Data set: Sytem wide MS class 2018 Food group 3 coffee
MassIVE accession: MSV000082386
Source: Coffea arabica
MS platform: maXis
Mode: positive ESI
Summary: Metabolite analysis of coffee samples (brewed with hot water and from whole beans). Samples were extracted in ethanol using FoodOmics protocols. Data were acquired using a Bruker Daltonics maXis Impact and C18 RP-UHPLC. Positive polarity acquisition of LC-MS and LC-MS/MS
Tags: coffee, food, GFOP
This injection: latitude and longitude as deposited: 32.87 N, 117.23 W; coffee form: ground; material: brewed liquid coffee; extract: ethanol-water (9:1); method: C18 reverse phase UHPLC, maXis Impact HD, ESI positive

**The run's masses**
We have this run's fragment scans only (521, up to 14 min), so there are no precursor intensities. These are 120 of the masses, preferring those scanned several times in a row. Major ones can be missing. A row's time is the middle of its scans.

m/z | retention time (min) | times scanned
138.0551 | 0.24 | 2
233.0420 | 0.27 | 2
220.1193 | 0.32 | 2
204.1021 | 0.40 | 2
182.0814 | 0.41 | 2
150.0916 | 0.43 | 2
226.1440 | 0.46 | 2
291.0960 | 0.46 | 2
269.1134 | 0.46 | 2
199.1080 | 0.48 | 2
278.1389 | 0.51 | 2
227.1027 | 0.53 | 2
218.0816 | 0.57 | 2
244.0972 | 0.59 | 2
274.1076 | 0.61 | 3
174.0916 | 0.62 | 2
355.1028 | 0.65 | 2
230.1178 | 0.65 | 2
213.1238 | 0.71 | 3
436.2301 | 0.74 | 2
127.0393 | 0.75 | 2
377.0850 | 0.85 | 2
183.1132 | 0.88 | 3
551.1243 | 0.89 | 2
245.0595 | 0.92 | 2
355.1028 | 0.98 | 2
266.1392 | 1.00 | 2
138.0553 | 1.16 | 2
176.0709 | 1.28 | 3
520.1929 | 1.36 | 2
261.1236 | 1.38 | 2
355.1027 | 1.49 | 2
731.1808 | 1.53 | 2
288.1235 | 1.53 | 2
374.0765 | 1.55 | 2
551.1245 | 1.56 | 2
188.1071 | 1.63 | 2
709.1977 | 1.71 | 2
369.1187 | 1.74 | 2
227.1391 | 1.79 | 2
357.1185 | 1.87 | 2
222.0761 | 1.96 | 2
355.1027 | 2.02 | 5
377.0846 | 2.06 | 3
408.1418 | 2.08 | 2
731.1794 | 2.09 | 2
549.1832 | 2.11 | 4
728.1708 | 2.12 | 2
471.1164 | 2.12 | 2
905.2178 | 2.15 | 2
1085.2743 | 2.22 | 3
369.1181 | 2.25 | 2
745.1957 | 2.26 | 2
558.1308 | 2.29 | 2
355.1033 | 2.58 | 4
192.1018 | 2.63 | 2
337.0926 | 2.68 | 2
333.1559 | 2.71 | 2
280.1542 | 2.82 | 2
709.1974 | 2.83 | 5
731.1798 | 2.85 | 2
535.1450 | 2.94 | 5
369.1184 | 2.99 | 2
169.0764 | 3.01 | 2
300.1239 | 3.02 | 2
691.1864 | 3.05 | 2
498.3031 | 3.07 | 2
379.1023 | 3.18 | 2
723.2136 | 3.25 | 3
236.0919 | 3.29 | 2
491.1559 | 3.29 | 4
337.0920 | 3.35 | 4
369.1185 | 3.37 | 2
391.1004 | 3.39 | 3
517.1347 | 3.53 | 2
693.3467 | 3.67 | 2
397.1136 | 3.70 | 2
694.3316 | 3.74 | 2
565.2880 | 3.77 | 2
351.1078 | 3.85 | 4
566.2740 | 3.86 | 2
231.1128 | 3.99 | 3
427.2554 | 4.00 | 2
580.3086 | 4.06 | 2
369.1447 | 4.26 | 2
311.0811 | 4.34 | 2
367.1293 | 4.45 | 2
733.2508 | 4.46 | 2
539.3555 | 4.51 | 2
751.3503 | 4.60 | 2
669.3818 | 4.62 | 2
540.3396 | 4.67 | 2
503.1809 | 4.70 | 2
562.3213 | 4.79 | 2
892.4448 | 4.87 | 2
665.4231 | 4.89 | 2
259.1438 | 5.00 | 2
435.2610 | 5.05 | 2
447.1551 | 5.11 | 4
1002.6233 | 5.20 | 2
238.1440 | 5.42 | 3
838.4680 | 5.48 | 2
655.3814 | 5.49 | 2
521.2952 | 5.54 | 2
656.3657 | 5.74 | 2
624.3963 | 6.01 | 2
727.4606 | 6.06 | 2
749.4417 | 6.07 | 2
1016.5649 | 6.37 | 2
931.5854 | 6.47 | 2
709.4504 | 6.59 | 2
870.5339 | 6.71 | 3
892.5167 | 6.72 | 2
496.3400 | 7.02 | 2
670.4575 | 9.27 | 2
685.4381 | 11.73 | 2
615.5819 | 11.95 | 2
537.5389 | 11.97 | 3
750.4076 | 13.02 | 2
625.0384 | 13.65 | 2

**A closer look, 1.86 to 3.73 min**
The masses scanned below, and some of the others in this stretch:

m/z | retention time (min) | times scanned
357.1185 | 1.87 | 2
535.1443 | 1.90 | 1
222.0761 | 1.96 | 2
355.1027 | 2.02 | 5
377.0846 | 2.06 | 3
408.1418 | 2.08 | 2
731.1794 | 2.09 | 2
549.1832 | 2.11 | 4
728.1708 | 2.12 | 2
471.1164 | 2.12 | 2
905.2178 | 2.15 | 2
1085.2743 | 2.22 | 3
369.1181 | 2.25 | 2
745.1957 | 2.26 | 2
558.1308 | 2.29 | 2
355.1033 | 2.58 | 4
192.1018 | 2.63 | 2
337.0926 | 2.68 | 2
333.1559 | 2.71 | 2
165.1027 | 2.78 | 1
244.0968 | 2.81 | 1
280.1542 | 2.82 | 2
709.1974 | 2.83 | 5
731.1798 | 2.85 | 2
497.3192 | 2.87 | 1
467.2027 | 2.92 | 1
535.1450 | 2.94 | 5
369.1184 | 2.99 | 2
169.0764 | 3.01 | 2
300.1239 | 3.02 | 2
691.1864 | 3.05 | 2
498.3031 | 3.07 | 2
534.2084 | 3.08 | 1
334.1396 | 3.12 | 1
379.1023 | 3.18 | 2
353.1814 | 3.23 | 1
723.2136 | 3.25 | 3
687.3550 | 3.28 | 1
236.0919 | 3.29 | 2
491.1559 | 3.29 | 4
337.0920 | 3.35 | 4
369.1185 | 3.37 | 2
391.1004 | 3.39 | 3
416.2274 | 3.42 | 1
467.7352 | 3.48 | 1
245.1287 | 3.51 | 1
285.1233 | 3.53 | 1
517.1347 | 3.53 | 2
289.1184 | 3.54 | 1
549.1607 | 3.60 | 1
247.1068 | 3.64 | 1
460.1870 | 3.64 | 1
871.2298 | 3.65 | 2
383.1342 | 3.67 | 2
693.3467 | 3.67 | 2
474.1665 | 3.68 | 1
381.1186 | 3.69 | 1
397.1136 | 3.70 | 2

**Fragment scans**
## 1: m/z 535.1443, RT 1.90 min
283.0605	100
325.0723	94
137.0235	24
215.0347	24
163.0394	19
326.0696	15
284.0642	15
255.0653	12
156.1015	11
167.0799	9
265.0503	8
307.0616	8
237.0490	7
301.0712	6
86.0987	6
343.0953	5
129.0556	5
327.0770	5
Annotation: Ion formula probably C25H27O13+. (p = 0.73).
Annotated peaks:
- 307.0616 C18H11O5+
- 301.0712 C16H13O6+
- 283.0605 C16H11O5+
- 265.0503 C16H9O4+
- 255.0653 C15H11O4+
- 215.0347 C12H7O4+
- 137.0235 C7H5O3+
- 129.0556 C6H9O3+

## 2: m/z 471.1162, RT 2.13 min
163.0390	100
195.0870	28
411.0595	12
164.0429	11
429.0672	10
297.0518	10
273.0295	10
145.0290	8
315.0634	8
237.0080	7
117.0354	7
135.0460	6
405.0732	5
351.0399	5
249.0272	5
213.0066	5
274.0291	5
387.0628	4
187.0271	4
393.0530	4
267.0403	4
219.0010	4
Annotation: Tentative formulas, best first: C22H23N4O4S2+ 0.21.

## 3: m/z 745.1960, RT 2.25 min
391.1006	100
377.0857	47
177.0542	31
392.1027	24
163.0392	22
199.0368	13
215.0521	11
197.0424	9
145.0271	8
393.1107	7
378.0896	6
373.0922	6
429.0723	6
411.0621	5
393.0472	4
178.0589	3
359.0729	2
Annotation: C33H38NaO18+; most likely C33H38O18 as [M+Na]+. No structure assigned. (p = 0.90).
Annotated peaks:
- 411.0621 C10H19O17+
- 393.1107 C24H18NaO4+
- 391.1006 C17H20NaO9+
- 377.0857 C16H18NaO9+
- 373.0922 C19H17O8+
- 215.0521 C7H12NaO6+
- 199.0368 C10H8NaO3+
- 197.0424 C7H10NaO5+
- 177.0542 C10H9O3+
- 145.0271 C7H6NaO2+

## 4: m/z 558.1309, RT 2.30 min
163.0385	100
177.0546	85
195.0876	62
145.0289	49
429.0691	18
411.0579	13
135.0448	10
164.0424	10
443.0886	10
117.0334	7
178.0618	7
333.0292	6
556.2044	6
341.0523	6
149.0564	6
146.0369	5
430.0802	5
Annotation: Fragments with one fitting formula: 117.0334 C8H5O+.

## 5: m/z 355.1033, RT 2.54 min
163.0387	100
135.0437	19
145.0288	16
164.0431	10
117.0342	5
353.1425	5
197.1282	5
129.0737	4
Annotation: Likely Chlorogenic Acid, O=C(C=Cc1ccc(O)c(O)c1)OC1CC(O)(C(=O)O)CC(O)C1O (C16H18O9, [M+H]+). (p = 0.87).
Candidates for C16H18O9 [M+H]+, with the chance of each:
- 0.87 Chlorogenic Acid, O=C(C=Cc1ccc(O)c(O)c1)OC1CC(O)(C(=O)O)CC(O)C1O
- 0.04 Cryptochlorogenic acid, O=C(C=Cc1ccc(O)c(O)c1)OC1C(O)CC(O)(C(=O)O)CC1O
- 0.09 none of these
Annotated peaks:
- 145.0288 C9H5O2+
- 135.0437 C8H7O2+ (*C=Cc1ccc(O)c(O)c1)
- 117.0342 C8H5O+

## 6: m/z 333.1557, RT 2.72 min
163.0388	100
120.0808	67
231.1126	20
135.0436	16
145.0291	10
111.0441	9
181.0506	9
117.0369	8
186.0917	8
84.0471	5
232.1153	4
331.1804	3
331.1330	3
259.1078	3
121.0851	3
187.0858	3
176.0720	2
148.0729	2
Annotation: Tentative formulas, best first: C16H21N4O4+ 0.51. If right, neutral C16H20N4O4, [M+H]+. Assuming C16H21N4O4+: peaks explained: 231.1126 C13H15N2O2+, 186.0917 C12H12NO+, 145.0291 C9H5O2+, 135.0436 C8H7O2+, 120.0808 C8H10N+, 111.0441 C6H7O2+.

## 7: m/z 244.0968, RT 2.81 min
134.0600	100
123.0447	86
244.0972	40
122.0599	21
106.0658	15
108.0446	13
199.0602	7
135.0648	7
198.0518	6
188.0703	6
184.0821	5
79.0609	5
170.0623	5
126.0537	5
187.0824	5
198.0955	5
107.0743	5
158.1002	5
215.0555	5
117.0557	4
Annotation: C14H14NO3+; most likely C14H13NO3 as [M+H]+. No structure assigned. (p = 0.77).
Annotated peaks:
- 244.0972 precursor
- 188.0703 C11H10NO2+ (C3H4O lost)
- 134.0600 C8H8NO+
- 123.0447 C7H7O2+
- 122.0599 C7H8NO+
- 117.0557 C5H9O3+
- 108.0446 C6H6NO+
- 106.0658 C7H8N+

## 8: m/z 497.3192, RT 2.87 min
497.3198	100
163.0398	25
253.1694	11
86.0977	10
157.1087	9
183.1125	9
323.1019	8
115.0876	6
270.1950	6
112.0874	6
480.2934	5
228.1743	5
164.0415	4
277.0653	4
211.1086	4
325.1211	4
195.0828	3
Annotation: Mass differences fit NH3 to 480.2934. Fragments with one fitting formula: 157.1087 C6H13N4O+, 112.0874 C5H10N3+.

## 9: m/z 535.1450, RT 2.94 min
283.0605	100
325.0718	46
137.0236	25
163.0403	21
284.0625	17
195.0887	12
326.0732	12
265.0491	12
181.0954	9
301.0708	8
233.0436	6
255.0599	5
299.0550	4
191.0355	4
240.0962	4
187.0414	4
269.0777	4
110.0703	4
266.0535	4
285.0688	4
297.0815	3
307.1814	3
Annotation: Ion formula probably C25H27O13+. (p = 0.73).
Annotated peaks:
- 325.0718 C18H13O6+
- 301.0708 C16H13O6+
- 299.0550 C16H11O6+
- 283.0605 C16H11O5+
- 265.0491 C16H9O4+
- 137.0236 C7H5O3+

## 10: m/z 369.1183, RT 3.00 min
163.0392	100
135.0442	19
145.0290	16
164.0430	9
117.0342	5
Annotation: C17H21O9+; most likely C17H20O9 as [M+H]+. No structure assigned. (p = 0.99). Likely class: Cinnamic acids and derivatives.
Annotated peaks:
- 145.0290 C9H5O2+
- 135.0442 C8H7O2+
- 117.0342 C8H5O+

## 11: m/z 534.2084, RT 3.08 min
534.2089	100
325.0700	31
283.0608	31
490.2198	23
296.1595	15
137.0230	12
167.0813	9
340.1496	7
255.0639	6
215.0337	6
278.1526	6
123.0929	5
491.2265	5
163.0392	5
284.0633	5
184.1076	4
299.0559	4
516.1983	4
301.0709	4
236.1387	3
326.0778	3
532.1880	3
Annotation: Mass differences fit H2O to 516.1983, CO2 to 490.2198. Fragments with one fitting formula: 167.0813 C8H11N2O2+.

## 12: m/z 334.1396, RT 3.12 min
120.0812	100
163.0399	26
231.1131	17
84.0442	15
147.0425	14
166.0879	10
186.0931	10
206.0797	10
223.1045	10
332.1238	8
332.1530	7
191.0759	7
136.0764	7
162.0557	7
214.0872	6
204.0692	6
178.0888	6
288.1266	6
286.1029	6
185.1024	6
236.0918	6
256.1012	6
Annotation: Tentative formulas, best first: C16H20N3O5+ 0.11. Fragments with one fitting formula: 136.0764 C8H10NO+, 120.0812 C8H10N+, 84.0442 C4H6NO+. Possible markers: 120.0812 (phenylalanine immonium), 84.0442 (glutamate or glutamine fragment).

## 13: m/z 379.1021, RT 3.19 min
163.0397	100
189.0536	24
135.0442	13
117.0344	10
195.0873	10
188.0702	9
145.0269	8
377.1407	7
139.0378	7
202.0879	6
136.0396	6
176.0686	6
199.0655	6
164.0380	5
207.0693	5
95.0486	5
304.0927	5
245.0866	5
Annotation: Ion formula C18H19O9+; adduct and structure open. A better scan would help confirm this. (p = 0.96).
Candidates for C18H20O10 [M+H-H2O]+, with the chance of each:
- 0.21 CC(=O)OC1CC(O)(C(=O)O)CC(OC(=O)C=Cc2ccc(O)c(O)c2)C1O
- 0.18 CC(=O)OC1C(O)CC(O)(C(=O)O)CC1OC(=O)C=Cc1ccc(O)c(O)c1
- 0.61 none of these
Annotated peaks:
- 135.0442 C8H7O2+
- 117.0344 C8H5O+
- 95.0486 C6H7O+

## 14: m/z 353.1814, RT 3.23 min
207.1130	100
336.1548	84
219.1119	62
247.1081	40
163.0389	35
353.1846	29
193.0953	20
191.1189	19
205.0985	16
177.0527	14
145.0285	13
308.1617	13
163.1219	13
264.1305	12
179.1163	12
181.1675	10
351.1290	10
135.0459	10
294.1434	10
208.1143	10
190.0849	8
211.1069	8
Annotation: Mass differences fit NH3 to 336.1548.

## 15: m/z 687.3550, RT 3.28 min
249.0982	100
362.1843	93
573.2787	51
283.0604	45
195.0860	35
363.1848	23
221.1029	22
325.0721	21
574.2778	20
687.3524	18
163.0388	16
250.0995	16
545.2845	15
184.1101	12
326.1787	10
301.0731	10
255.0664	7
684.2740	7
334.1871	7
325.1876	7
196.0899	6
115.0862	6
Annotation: C31H47N10O8+; most likely C31H46N10O8 as [M+H]+. No structure assigned. (p = 0.77). Likely class: Polypeptides.
Annotated peaks:
- 687.3524 precursor
- 574.2778 C30H36N7O5+
- 573.2787 C26H37N8O7+
- 545.2845 C25H37N8O6+
- 362.1843 C18H20N9+
- 326.1787 C9H24N7O6+
- 325.1876 C15H25N4O4+
- 283.0604 C16H11O5+
- 115.0862 C5H11N2O+

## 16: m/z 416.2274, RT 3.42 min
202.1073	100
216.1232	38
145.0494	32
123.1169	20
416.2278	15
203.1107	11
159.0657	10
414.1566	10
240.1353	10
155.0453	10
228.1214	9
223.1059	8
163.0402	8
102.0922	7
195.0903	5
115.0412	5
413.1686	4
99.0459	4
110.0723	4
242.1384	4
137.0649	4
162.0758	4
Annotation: C20H34NO8+; most likely C20H33NO8 as [M+H]+. No structure assigned. A better scan would help confirm this. (p = 0.88).
Annotated peaks:
- 416.2278 precursor
- 242.1384 C12H20NO4+
- 216.1232 C10H18NO4+
- 202.1073 C9H16NO4+
- 159.0657 C7H11O4+
- 145.0494 C6H9O4+
- 123.1169 C9H15+
- 102.0922 C5H12NO+

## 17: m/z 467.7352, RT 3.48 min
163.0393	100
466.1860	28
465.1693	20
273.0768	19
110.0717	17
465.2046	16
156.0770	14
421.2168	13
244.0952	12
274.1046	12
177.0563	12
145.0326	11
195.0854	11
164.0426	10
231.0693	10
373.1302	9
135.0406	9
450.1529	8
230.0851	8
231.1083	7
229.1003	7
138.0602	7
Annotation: Fragments with one fitting formula: 156.0770 C6H10N3O2+, 110.0717 C5H8N3+. Possible markers: 110.0717 (histidine immonium).

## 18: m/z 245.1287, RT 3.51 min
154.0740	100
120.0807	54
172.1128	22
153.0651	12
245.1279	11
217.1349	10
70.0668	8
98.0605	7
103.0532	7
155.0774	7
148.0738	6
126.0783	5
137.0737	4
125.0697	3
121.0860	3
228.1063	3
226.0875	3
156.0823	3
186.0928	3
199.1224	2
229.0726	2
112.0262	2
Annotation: Likely cyclo(L-Phe-D-Pro), O=C1NC(Cc2ccccc2)C(=O)N2CCCC12 or a close isomer (C14H16N2O2, [M+H]+). (p = 0.82).
Annotated peaks:
- 245.1279 precursor
- 172.1128 C12H14N+ (C2H3NO2 lost)
- 154.0740 C7H10N2O2+•
- 120.0807 C8H10N+
- 98.0605 C5H8NO+

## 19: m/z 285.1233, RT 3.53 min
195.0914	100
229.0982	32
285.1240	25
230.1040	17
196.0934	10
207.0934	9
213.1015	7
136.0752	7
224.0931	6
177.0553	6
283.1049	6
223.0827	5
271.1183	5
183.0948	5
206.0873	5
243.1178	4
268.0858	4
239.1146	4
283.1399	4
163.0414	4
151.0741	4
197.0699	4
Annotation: C16H17N2O3+; most likely C16H16N2O3 as [M+H]+. No structure assigned. (p = 0.77).
Annotated peaks:
- 285.1240 precursor
- 229.0982 C13H13N2O2+ (C3H4O lost)
- 195.0914 C13H11N2+ (C3H6O3 lost)
- 177.0553 C10H9O3+
- 136.0752 C8H10NO+

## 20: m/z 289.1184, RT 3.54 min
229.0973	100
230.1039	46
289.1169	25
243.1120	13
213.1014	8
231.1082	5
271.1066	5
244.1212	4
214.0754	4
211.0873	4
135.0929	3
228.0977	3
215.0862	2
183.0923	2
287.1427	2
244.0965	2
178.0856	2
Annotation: Ion formula probably C15H17N2O4+. The call may need more than this one scan. (p = 0.79).
Candidates for C15H16N2O4 [M+H]+, with the chance of each:
- 0.19 Apaziquone, Cn1c(C=CCO)c(CO)c2c1C(=O)C=C(N1CC1)C2=O
- 0.03 CC1=NC(=Cc2[nH]c(C)c(C(=O)O)c2C)C(C)=C1C(=O)O
- 0.78 none of these
Annotated peaks:
- 289.1169 precursor
- 229.0973 C13H13N2O2+ (C2H4O2 lost)

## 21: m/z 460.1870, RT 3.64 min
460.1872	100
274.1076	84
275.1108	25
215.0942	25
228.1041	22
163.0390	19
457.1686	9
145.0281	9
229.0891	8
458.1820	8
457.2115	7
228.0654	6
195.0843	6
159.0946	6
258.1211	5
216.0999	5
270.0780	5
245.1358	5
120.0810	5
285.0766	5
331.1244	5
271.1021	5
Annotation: Ion formula probably C26H26N3O5+. (p = 0.55).
Annotated peaks:
- 331.1244 C24H15N2+
- 285.0766 C16H13O5+
- 274.1076 C15H16NO4+
- 228.0654 C13H10NO3+
- 215.0942 C13H13NO2+•
- 145.0281 C9H5O2+
- 120.0810 C8H10N+

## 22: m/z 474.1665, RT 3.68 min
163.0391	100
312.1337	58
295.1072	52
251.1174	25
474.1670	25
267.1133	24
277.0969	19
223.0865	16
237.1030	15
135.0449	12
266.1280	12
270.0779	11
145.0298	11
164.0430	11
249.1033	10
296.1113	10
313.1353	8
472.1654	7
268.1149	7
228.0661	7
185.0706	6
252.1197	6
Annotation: C26H24N3O6+; most likely C26H23N3O6 as [M+H]+. No structure assigned. (p = 0.75).
Annotated peaks:
- 277.0969 C17H13N2O2+
- 267.1133 C16H15N2O2+
- 251.1174 C16H15N2O+
- 249.1033 C16H13N2O+
- 237.1030 C15H13N2O+
- 228.0661 C13H10NO3+
- 223.0865 C14H11N2O+
- 185.0706 C11H9N2O+
- 135.0449 C8H7O2+

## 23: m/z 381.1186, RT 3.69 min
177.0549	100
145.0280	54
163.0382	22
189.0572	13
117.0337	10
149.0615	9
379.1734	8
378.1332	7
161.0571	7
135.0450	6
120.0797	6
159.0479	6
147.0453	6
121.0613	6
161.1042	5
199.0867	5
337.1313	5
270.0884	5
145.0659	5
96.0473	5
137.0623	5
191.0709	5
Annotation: C18H21O9+; most likely C18H20O9 as [M+H]+. No structure assigned. (p = 0.81).
Annotated peaks:
- 191.0709 C11H11O3+
- 177.0549 C10H9O3+
- 147.0453 C9H7O2+
- 145.0659 C10H9O+
- 145.0280 C9H5O2+
- 135.0450 C8H7O2+
- 117.0337 C8H5O+

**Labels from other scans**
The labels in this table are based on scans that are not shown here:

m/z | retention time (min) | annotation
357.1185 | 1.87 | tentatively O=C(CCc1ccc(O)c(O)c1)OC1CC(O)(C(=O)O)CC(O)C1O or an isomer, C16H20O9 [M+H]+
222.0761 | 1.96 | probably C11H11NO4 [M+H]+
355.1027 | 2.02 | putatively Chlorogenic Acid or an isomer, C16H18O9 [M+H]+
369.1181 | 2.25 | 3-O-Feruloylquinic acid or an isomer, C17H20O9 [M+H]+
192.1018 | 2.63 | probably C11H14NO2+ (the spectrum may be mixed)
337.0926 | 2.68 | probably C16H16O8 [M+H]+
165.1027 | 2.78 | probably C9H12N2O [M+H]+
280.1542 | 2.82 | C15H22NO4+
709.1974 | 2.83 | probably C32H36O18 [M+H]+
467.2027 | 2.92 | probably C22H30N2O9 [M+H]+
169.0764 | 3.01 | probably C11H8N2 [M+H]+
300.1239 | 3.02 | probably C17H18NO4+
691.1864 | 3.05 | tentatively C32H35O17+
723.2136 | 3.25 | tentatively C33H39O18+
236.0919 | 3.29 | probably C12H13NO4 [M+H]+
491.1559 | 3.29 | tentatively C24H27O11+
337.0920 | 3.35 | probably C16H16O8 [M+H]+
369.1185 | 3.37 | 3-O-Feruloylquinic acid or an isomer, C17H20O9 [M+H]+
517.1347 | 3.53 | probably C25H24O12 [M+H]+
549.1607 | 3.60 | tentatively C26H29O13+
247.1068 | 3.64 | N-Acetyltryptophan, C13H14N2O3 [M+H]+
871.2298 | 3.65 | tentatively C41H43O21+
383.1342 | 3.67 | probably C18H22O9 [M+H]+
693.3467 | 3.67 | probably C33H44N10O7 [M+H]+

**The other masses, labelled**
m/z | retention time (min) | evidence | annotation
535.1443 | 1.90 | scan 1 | tentatively C25H27O13+
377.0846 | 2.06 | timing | probably [M+Na]+ of the molecule that gives 355.1027 (putatively Chlorogenic Acid or an isomer)
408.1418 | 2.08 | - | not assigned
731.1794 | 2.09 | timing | probably [2M+Na]+ of the molecule that gives 355.1027 (putatively Chlorogenic Acid or an isomer)
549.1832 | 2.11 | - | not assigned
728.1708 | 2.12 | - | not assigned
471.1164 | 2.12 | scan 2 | not assigned
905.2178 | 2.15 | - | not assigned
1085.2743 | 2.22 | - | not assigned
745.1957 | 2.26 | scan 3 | probably C33H38O18 [M+Na]+
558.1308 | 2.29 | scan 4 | not assigned
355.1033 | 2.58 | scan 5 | likely Chlorogenic Acid, C16H18O9 [M+H]+
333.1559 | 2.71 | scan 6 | not assigned
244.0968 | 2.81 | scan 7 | probably C14H13NO3 [M+H]+
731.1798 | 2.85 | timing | probably [M+Na]+ of the molecule that gives 709.1974 (C32H36O18)
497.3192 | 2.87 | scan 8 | not assigned
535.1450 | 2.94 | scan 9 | tentatively C25H27O13+
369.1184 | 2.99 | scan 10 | probably C17H20O9 [M+H]+
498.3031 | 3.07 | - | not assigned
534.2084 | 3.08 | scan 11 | not assigned
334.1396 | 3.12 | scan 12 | not assigned
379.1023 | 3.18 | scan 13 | probably C18H19O9+
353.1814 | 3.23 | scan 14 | not assigned
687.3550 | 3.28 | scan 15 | probably C31H46N10O8 [M+H]+
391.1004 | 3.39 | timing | probably [M+Na]+ of the molecule that gives 369.1185 (3-O-Feruloylquinic acid or an isomer)
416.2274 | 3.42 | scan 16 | probably C20H33NO8 [M+H]+
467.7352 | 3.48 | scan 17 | not assigned
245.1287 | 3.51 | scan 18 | likely cyclo(L-Phe-D-Pro) or an isomer, C14H16N2O2 [M+H]+
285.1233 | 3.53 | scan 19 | probably C16H16N2O3 [M+H]+
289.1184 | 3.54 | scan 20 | tentatively C15H17N2O4+
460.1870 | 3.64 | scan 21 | tentatively C26H26N3O5+
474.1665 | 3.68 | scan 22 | probably C26H23N3O6 [M+H]+
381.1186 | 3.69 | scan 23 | probably C18H20O9 [M+H]+
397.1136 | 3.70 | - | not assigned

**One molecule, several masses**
- At 2.02 min, 3 masses probably come from one molecule, putatively Chlorogenic Acid or an isomer (C16H18O9): 355.1027 [M+H]+, 377.0846 [M+Na]+ and 731.1794 [2M+Na]+.
- At 2.83 min, 2 masses probably come from one molecule, C32H36O18: 709.1974 [M+H]+ and 731.1798 [M+Na]+.
- At 3.37 min, 2 masses probably come from one molecule, 3-O-Feruloylquinic acid or an isomer (C17H20O9): 369.1185 [M+H]+ and 391.1004 [M+Na]+.